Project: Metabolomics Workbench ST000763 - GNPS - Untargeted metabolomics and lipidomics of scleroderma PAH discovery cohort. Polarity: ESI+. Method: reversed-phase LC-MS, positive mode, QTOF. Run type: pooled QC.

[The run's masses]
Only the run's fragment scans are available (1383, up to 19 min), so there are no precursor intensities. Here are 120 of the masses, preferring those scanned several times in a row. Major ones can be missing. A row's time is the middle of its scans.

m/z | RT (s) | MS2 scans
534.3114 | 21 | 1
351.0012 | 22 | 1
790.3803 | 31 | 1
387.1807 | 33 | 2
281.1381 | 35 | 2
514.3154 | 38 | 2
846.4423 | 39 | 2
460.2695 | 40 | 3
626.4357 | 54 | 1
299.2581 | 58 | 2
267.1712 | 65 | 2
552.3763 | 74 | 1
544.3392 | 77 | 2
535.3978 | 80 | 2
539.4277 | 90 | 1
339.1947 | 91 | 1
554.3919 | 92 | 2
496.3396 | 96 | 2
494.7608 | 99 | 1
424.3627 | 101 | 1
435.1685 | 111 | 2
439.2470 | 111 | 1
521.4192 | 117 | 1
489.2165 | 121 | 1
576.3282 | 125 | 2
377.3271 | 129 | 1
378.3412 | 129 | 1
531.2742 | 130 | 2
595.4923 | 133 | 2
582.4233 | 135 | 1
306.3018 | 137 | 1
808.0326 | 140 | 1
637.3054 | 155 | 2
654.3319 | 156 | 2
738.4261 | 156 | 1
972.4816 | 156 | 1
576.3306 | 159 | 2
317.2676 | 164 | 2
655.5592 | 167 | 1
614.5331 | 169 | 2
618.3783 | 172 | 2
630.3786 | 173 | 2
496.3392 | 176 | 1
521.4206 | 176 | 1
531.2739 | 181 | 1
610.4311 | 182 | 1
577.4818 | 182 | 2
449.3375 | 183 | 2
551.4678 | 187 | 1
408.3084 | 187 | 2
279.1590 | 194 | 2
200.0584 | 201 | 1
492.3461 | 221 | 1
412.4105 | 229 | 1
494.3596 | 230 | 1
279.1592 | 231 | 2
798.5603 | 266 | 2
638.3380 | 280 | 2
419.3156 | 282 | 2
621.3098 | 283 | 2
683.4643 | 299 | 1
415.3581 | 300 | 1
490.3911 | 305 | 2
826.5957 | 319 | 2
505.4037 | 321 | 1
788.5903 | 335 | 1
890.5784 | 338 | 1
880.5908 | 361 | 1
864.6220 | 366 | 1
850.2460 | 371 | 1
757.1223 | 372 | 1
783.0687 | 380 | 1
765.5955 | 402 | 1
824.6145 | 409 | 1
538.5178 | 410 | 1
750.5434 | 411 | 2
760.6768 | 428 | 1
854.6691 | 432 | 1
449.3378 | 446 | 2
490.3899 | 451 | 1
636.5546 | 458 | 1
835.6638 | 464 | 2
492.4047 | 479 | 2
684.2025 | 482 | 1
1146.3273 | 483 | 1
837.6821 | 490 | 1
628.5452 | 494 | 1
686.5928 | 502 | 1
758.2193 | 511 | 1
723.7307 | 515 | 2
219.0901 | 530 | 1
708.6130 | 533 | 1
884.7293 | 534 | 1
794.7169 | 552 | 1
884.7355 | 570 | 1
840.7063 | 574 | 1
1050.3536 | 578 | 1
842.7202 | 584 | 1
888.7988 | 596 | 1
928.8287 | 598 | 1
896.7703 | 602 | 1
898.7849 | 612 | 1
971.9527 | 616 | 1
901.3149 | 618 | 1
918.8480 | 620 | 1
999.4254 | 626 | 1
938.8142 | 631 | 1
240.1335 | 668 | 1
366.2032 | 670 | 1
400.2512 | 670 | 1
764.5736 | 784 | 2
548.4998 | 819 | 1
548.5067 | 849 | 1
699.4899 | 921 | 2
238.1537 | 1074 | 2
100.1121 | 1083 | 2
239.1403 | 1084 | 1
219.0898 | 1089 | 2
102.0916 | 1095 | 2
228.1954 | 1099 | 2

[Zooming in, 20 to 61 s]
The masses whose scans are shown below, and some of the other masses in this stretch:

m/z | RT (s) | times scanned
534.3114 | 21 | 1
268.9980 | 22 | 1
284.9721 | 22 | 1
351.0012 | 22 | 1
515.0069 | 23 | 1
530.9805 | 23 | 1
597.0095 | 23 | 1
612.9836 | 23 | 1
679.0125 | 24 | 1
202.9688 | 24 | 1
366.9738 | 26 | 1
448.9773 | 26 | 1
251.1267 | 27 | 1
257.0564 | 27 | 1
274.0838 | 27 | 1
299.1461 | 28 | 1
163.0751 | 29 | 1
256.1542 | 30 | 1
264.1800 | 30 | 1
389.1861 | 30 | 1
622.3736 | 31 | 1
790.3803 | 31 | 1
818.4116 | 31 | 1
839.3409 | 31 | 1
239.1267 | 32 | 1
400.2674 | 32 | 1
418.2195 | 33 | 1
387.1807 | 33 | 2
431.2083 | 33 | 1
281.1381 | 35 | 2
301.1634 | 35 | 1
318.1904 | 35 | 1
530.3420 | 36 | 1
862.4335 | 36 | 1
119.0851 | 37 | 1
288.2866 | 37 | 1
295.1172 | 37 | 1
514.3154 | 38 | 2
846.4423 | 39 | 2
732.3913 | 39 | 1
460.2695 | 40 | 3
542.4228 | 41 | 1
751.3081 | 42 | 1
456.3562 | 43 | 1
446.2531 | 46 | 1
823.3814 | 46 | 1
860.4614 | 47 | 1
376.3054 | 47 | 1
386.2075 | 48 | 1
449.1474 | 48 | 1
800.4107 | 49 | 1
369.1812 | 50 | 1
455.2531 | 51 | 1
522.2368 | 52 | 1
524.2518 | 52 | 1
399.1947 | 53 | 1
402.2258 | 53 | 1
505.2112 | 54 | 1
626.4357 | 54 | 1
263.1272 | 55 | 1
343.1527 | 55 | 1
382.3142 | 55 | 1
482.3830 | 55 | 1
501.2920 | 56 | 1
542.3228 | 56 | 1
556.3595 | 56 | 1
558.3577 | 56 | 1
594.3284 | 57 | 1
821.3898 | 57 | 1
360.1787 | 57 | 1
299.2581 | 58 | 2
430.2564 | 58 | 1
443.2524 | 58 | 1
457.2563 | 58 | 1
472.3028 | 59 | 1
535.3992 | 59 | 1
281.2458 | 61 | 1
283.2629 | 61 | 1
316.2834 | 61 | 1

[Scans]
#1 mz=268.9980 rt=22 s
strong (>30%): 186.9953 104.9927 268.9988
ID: Likely salt cluster ion: C6H9O6Na4+. Estimated probability 0.97.

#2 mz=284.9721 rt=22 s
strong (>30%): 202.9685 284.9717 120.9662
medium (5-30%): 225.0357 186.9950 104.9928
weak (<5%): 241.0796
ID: Reads as inorganic or metal-containing ion. Estimated probability 0.80.

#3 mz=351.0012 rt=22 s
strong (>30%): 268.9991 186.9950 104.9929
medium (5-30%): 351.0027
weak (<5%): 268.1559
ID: Likely salt cluster ion: C8H12O8Na5+. Estimated probability 0.88.

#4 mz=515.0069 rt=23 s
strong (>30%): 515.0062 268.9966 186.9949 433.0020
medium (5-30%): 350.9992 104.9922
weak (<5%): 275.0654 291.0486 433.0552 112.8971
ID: Likely salt cluster ion: C12H18O12Na7+. Estimated probability 0.92.

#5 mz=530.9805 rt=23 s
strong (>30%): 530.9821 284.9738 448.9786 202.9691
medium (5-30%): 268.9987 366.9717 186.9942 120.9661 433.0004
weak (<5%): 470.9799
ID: Reads as inorganic or metal-containing ion. Estimated probability 0.80.

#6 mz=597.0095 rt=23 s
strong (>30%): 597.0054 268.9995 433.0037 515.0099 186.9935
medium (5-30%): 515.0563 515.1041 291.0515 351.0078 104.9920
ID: Likely salt cluster ion: C14H21O14Na8+. Estimated probability 0.87.

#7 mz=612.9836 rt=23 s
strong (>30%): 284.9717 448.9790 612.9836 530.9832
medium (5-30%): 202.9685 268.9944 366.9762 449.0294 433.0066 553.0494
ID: Reads as inorganic or metal-containing ion. Estimated probability 0.80.

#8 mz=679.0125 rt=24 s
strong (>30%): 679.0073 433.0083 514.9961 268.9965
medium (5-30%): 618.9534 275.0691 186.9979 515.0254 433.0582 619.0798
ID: Likely salt cluster ion: C16H24O16Na9+. This scan alone may not settle the call. Estimated probability 0.85.

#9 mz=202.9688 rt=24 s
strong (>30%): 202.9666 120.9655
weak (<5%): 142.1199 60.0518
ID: Likely salt cluster ion: C2H6O6PNa2+. This scan alone may not settle the call. Estimated probability 0.95.

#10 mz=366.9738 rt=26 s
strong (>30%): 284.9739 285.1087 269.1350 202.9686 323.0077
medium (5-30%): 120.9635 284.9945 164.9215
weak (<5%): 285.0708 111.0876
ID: Reads as inorganic or metal-containing ion. This scan alone may not settle the call. Estimated probability 0.73.

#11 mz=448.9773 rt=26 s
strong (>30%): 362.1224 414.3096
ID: Reads as inorganic or metal-containing ion. This scan alone may not settle the call. Estimated probability 0.51.

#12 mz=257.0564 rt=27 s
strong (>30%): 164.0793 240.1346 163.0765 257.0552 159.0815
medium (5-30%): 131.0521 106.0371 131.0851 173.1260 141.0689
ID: Fragments with one fitting formula: 131.0851 C10H11+.

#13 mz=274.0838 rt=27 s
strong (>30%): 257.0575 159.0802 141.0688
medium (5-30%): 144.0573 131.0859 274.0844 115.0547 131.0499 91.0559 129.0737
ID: Ion formula probably C11H17NO5P+. Estimated probability 0.63.
Annotated peaks: 274.0844 precursor | 257.0575 C11H14O5P+ (NH3 lost) | 131.0859 C10H11+ | 131.0499 C9H7O+ | 115.0547 C9H7+

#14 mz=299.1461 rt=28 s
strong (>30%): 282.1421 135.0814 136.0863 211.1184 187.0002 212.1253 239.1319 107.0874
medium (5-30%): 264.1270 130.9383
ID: Fragments with one fitting formula: 136.0863 C7H10N3+, 135.0814 C9H11O+.

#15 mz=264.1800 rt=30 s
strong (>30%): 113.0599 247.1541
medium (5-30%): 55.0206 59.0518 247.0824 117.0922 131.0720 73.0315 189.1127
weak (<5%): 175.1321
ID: Ion C12H26NO5+, likely [M+NH4]+ of C12H22O5; structure open. Estimated probability 0.74.
Annotated peaks: 247.1541 C12H23O5+ (NH3 lost) | 189.1127 C9H17O4+ (C3H9NO lost) | 175.1321 C9H19O3+ (C3H7NO2 lost) | 117.0922 C6H13O2+ | 113.0599 C6H9O2+

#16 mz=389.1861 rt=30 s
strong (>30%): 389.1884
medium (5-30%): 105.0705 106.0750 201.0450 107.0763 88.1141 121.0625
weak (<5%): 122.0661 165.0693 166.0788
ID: Ion formula probably C22H27O6+. The selected precursor is its M+2 isotope peak.

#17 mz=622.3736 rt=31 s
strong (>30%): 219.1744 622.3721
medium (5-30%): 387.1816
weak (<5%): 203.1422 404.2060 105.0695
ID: Formula candidates: C37H52NO7+, score 0.30.

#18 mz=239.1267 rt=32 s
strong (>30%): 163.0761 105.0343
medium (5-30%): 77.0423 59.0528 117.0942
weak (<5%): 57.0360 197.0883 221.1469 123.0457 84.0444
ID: Ion C13H19O4+, likely [M+H]+ of C13H18O4; structure open. This scan alone may not settle the call. Estimated probability 0.88.
Annotated peaks: 163.0761 C10H11O2+ (C3H8O2 lost) | 105.0343 C7H5O+
Candidates for C13H18O4 [M+H]+, with the chance of each: 1-(2-hydroxypropoxy)propan-2-yl benzoate, CC(O)COCC(C)OC(=O)c1ccccc1 0.14 | 1-(1-hydroxypropan-2-yloxy)propan-2-yl benzoate, CC(CO)OCC(C)OC(=O)c1ccccc1 0.04 | something else 0.82

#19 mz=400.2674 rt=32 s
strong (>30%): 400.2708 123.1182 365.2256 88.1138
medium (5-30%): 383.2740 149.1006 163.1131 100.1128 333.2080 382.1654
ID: Fragments with one fitting formula: 100.1128 C6H14N+.

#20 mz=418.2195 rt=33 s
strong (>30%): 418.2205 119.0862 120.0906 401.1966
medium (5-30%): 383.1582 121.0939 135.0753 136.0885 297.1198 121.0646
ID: Formula candidates: C21H33NNaO6+, score 0.12. Fragments with one fitting formula: 119.0862 C9H11+.

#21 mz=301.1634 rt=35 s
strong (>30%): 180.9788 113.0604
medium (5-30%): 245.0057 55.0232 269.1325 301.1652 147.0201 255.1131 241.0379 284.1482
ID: Fragments with one fitting formula: 113.0604 C6H9O2+.

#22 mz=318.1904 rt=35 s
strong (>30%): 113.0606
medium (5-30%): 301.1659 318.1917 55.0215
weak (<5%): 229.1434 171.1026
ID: Formula candidates: C15H28NO6+, score 0.89. Under C15H28NO6+: assigned ions: 301.1659 C15H25O6+, 113.0606 C6H9O2+. Losses from the precursor: NH3 to 301.1659.

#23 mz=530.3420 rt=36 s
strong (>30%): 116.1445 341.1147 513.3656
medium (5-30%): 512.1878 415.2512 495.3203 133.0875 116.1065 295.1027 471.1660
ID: Fragments with one fitting formula: 116.1445 C7H18N+.

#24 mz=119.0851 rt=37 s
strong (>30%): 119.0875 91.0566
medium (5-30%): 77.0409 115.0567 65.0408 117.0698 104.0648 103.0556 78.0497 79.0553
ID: Fragments with one fitting formula: 117.0698 C9H9+, 79.0553 C6H7+.

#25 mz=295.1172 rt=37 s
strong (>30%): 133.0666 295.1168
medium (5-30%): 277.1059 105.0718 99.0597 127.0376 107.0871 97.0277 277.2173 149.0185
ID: Ion formula probably C15H19O6+. Another ion of the same compound would help confirm this. Some main peaks are unassigned, so the spectrum may be mixed.

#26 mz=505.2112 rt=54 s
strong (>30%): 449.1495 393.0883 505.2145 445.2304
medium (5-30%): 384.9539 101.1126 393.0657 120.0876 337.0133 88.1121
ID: Losses from the precursor: C4H8 to 449.1495. Fragments with one fitting formula: 88.1121 C5H14N+.

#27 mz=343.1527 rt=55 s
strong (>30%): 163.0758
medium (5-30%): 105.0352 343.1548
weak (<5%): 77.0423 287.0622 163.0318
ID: Ion formula probably C20H23O5+. Another ion of the same compound would help confirm this. Estimated probability 0.87.
Annotated peaks: 343.1548 precursor | 163.0758 C10H11O2+

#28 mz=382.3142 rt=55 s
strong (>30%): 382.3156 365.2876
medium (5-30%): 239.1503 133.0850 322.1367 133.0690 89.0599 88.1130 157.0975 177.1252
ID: Ion formula probably C19H44NO6+. This scan alone may not settle the call.

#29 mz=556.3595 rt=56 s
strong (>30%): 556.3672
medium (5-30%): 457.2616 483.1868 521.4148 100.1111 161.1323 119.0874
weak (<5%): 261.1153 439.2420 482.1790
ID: Fragments with one fitting formula: 161.1323 C12H17+.

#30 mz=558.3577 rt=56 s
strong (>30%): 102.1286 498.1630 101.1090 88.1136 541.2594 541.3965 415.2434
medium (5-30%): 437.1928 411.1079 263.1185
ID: Fragments with one fitting formula: 102.1286 C6H16N+.

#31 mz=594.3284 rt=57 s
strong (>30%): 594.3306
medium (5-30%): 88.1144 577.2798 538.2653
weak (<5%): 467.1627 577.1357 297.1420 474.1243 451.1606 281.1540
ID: Losses from the precursor: C4H8 to 538.2653.

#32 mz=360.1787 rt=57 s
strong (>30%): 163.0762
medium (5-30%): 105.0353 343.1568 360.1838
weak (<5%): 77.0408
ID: Tentatively Di(propylene glycol) dibenzoate, CC(COCC(C)OC(=O)c1ccccc1)OC(=O)c1ccccc1 or a related isomer (C20H22O5, [M+NH4]+). Estimated probability 0.58.
Annotated peaks: 360.1838 precursor | 163.0762 C10H11O2+
Candidates for C20H22O5 [M+NH4]+, with the chance of each: Di(propylene glycol) dibenzoate, CC(COCC(C)OC(=O)c1ccccc1)OC(=O)c1ccccc1 0.40 | 3-(3-benzoyloxypropoxy)propyl benzoate, O=C(OCCCOCCCOC(=O)c1ccccc1)c1ccccc1 0.08 | 2-(2-benzoyloxypropoxy)propyl benzoate, CC(COC(=O)c1ccccc1)OCC(C)OC(=O)c1ccccc1 0.04 | 2-(1-benzoyloxypropan-2-yloxy)propyl benzoate, CC(COC(=O)c1ccccc1)OC(C)COC(=O)c1ccccc1 0.03 | something else 0.45

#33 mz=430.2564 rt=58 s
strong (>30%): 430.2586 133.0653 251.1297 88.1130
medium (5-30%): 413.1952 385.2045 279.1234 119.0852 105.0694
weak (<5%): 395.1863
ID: Formula candidates: C25H36NO5+, score 0.14. Fragments with one fitting formula: 119.0852 C9H11+, 105.0694 C8H9+, 88.1130 C5H14N+.

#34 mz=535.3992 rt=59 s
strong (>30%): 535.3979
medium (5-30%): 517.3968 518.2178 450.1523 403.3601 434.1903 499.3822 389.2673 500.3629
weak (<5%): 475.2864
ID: Ion formula probably C32H55O6+. Another ion of the same compound would help confirm this.

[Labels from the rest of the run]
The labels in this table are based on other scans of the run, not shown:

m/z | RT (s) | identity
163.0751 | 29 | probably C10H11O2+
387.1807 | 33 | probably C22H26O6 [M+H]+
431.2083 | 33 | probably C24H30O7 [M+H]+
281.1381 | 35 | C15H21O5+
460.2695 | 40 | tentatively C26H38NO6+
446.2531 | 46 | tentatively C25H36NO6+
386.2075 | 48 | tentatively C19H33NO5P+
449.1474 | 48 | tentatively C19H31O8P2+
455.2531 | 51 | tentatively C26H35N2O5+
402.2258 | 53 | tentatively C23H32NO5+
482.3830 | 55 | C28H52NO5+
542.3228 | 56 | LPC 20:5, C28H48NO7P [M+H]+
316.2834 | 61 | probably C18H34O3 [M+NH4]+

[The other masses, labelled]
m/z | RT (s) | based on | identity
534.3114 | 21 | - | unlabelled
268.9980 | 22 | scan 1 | probably a salt cluster ion
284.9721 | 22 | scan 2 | probably an inorganic or metal-containing ion
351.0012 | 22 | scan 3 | probably a salt cluster ion
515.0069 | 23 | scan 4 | probably a salt cluster ion
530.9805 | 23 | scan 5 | probably an inorganic or metal-containing ion
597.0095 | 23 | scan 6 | probably a salt cluster ion
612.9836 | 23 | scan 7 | probably an inorganic or metal-containing ion
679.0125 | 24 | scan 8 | probably a salt cluster ion
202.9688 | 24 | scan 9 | probably a salt cluster ion
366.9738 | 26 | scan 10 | probably an inorganic or metal-containing ion
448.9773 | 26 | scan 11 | probably an inorganic or metal-containing ion
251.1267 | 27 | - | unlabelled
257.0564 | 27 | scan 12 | unlabelled
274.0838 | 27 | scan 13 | tentatively C11H17NO5P+
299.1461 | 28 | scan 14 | unlabelled
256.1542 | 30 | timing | probably [M+NH4]+ of the molecule that gives 239.1267 (C13H18O4)
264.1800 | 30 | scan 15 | probably C12H22O5 [M+NH4]+
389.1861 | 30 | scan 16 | perhaps an isotope peak of C22H27O6+
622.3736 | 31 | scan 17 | unlabelled
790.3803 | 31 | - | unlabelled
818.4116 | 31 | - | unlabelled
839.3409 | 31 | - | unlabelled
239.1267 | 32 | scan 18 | probably C13H18O4 [M+H]+
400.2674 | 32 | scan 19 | unlabelled
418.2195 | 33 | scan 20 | unlabelled
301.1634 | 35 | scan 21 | unlabelled
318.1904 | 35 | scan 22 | unlabelled
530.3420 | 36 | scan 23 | unlabelled
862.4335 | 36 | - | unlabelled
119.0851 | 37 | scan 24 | unlabelled
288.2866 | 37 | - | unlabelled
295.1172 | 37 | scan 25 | tentatively C15H19O6+ (the spectrum may be mixed)
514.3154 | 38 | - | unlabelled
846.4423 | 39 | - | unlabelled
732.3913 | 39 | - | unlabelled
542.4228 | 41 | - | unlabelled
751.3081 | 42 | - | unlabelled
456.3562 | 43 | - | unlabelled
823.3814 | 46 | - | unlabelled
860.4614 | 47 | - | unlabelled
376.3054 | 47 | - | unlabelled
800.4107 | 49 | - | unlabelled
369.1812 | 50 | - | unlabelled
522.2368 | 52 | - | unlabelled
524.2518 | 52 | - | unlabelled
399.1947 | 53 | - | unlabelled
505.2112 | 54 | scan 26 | unlabelled
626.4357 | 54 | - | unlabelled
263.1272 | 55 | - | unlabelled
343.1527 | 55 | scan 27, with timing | probably [M+H]+ of the molecule that gives 360.1787 (tentatively Di(propylene glycol) dibenzoate or an isomer), usually a lab contaminant
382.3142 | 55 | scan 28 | tentatively C19H44NO6+
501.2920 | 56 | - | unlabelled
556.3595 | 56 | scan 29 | unlabelled
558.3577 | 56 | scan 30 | unlabelled
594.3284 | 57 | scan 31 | unlabelled
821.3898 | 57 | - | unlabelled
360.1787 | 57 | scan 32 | tentatively Di(propylene glycol) dibenzoate or an isomer, C20H22O5 [M+NH4]+, usually a lab contaminant
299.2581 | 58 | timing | probably [M+H]+ of the molecule that gives 316.2834 (C18H34O3)
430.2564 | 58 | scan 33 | unlabelled
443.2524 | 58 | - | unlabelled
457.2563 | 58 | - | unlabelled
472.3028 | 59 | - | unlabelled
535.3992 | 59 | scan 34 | tentatively C32H55O6+
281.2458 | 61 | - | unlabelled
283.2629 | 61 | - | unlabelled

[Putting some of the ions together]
- At 32 s, 2 masses probably come from one molecule, C13H18O4: 239.1267 [M+H]+ and 256.1542 [M+NH4]+.
- At 57 s, 2 masses probably come from one molecule, tentatively Di(propylene glycol) dibenzoate or an isomer (C20H22O5), usually a lab contaminant: 360.1787 [M+NH4]+ and 343.1527 [M+H]+.
- At 61 s, 2 masses probably come from one molecule, C18H34O3: 316.2834 [M+NH4]+ and 299.2581 [M+H]+.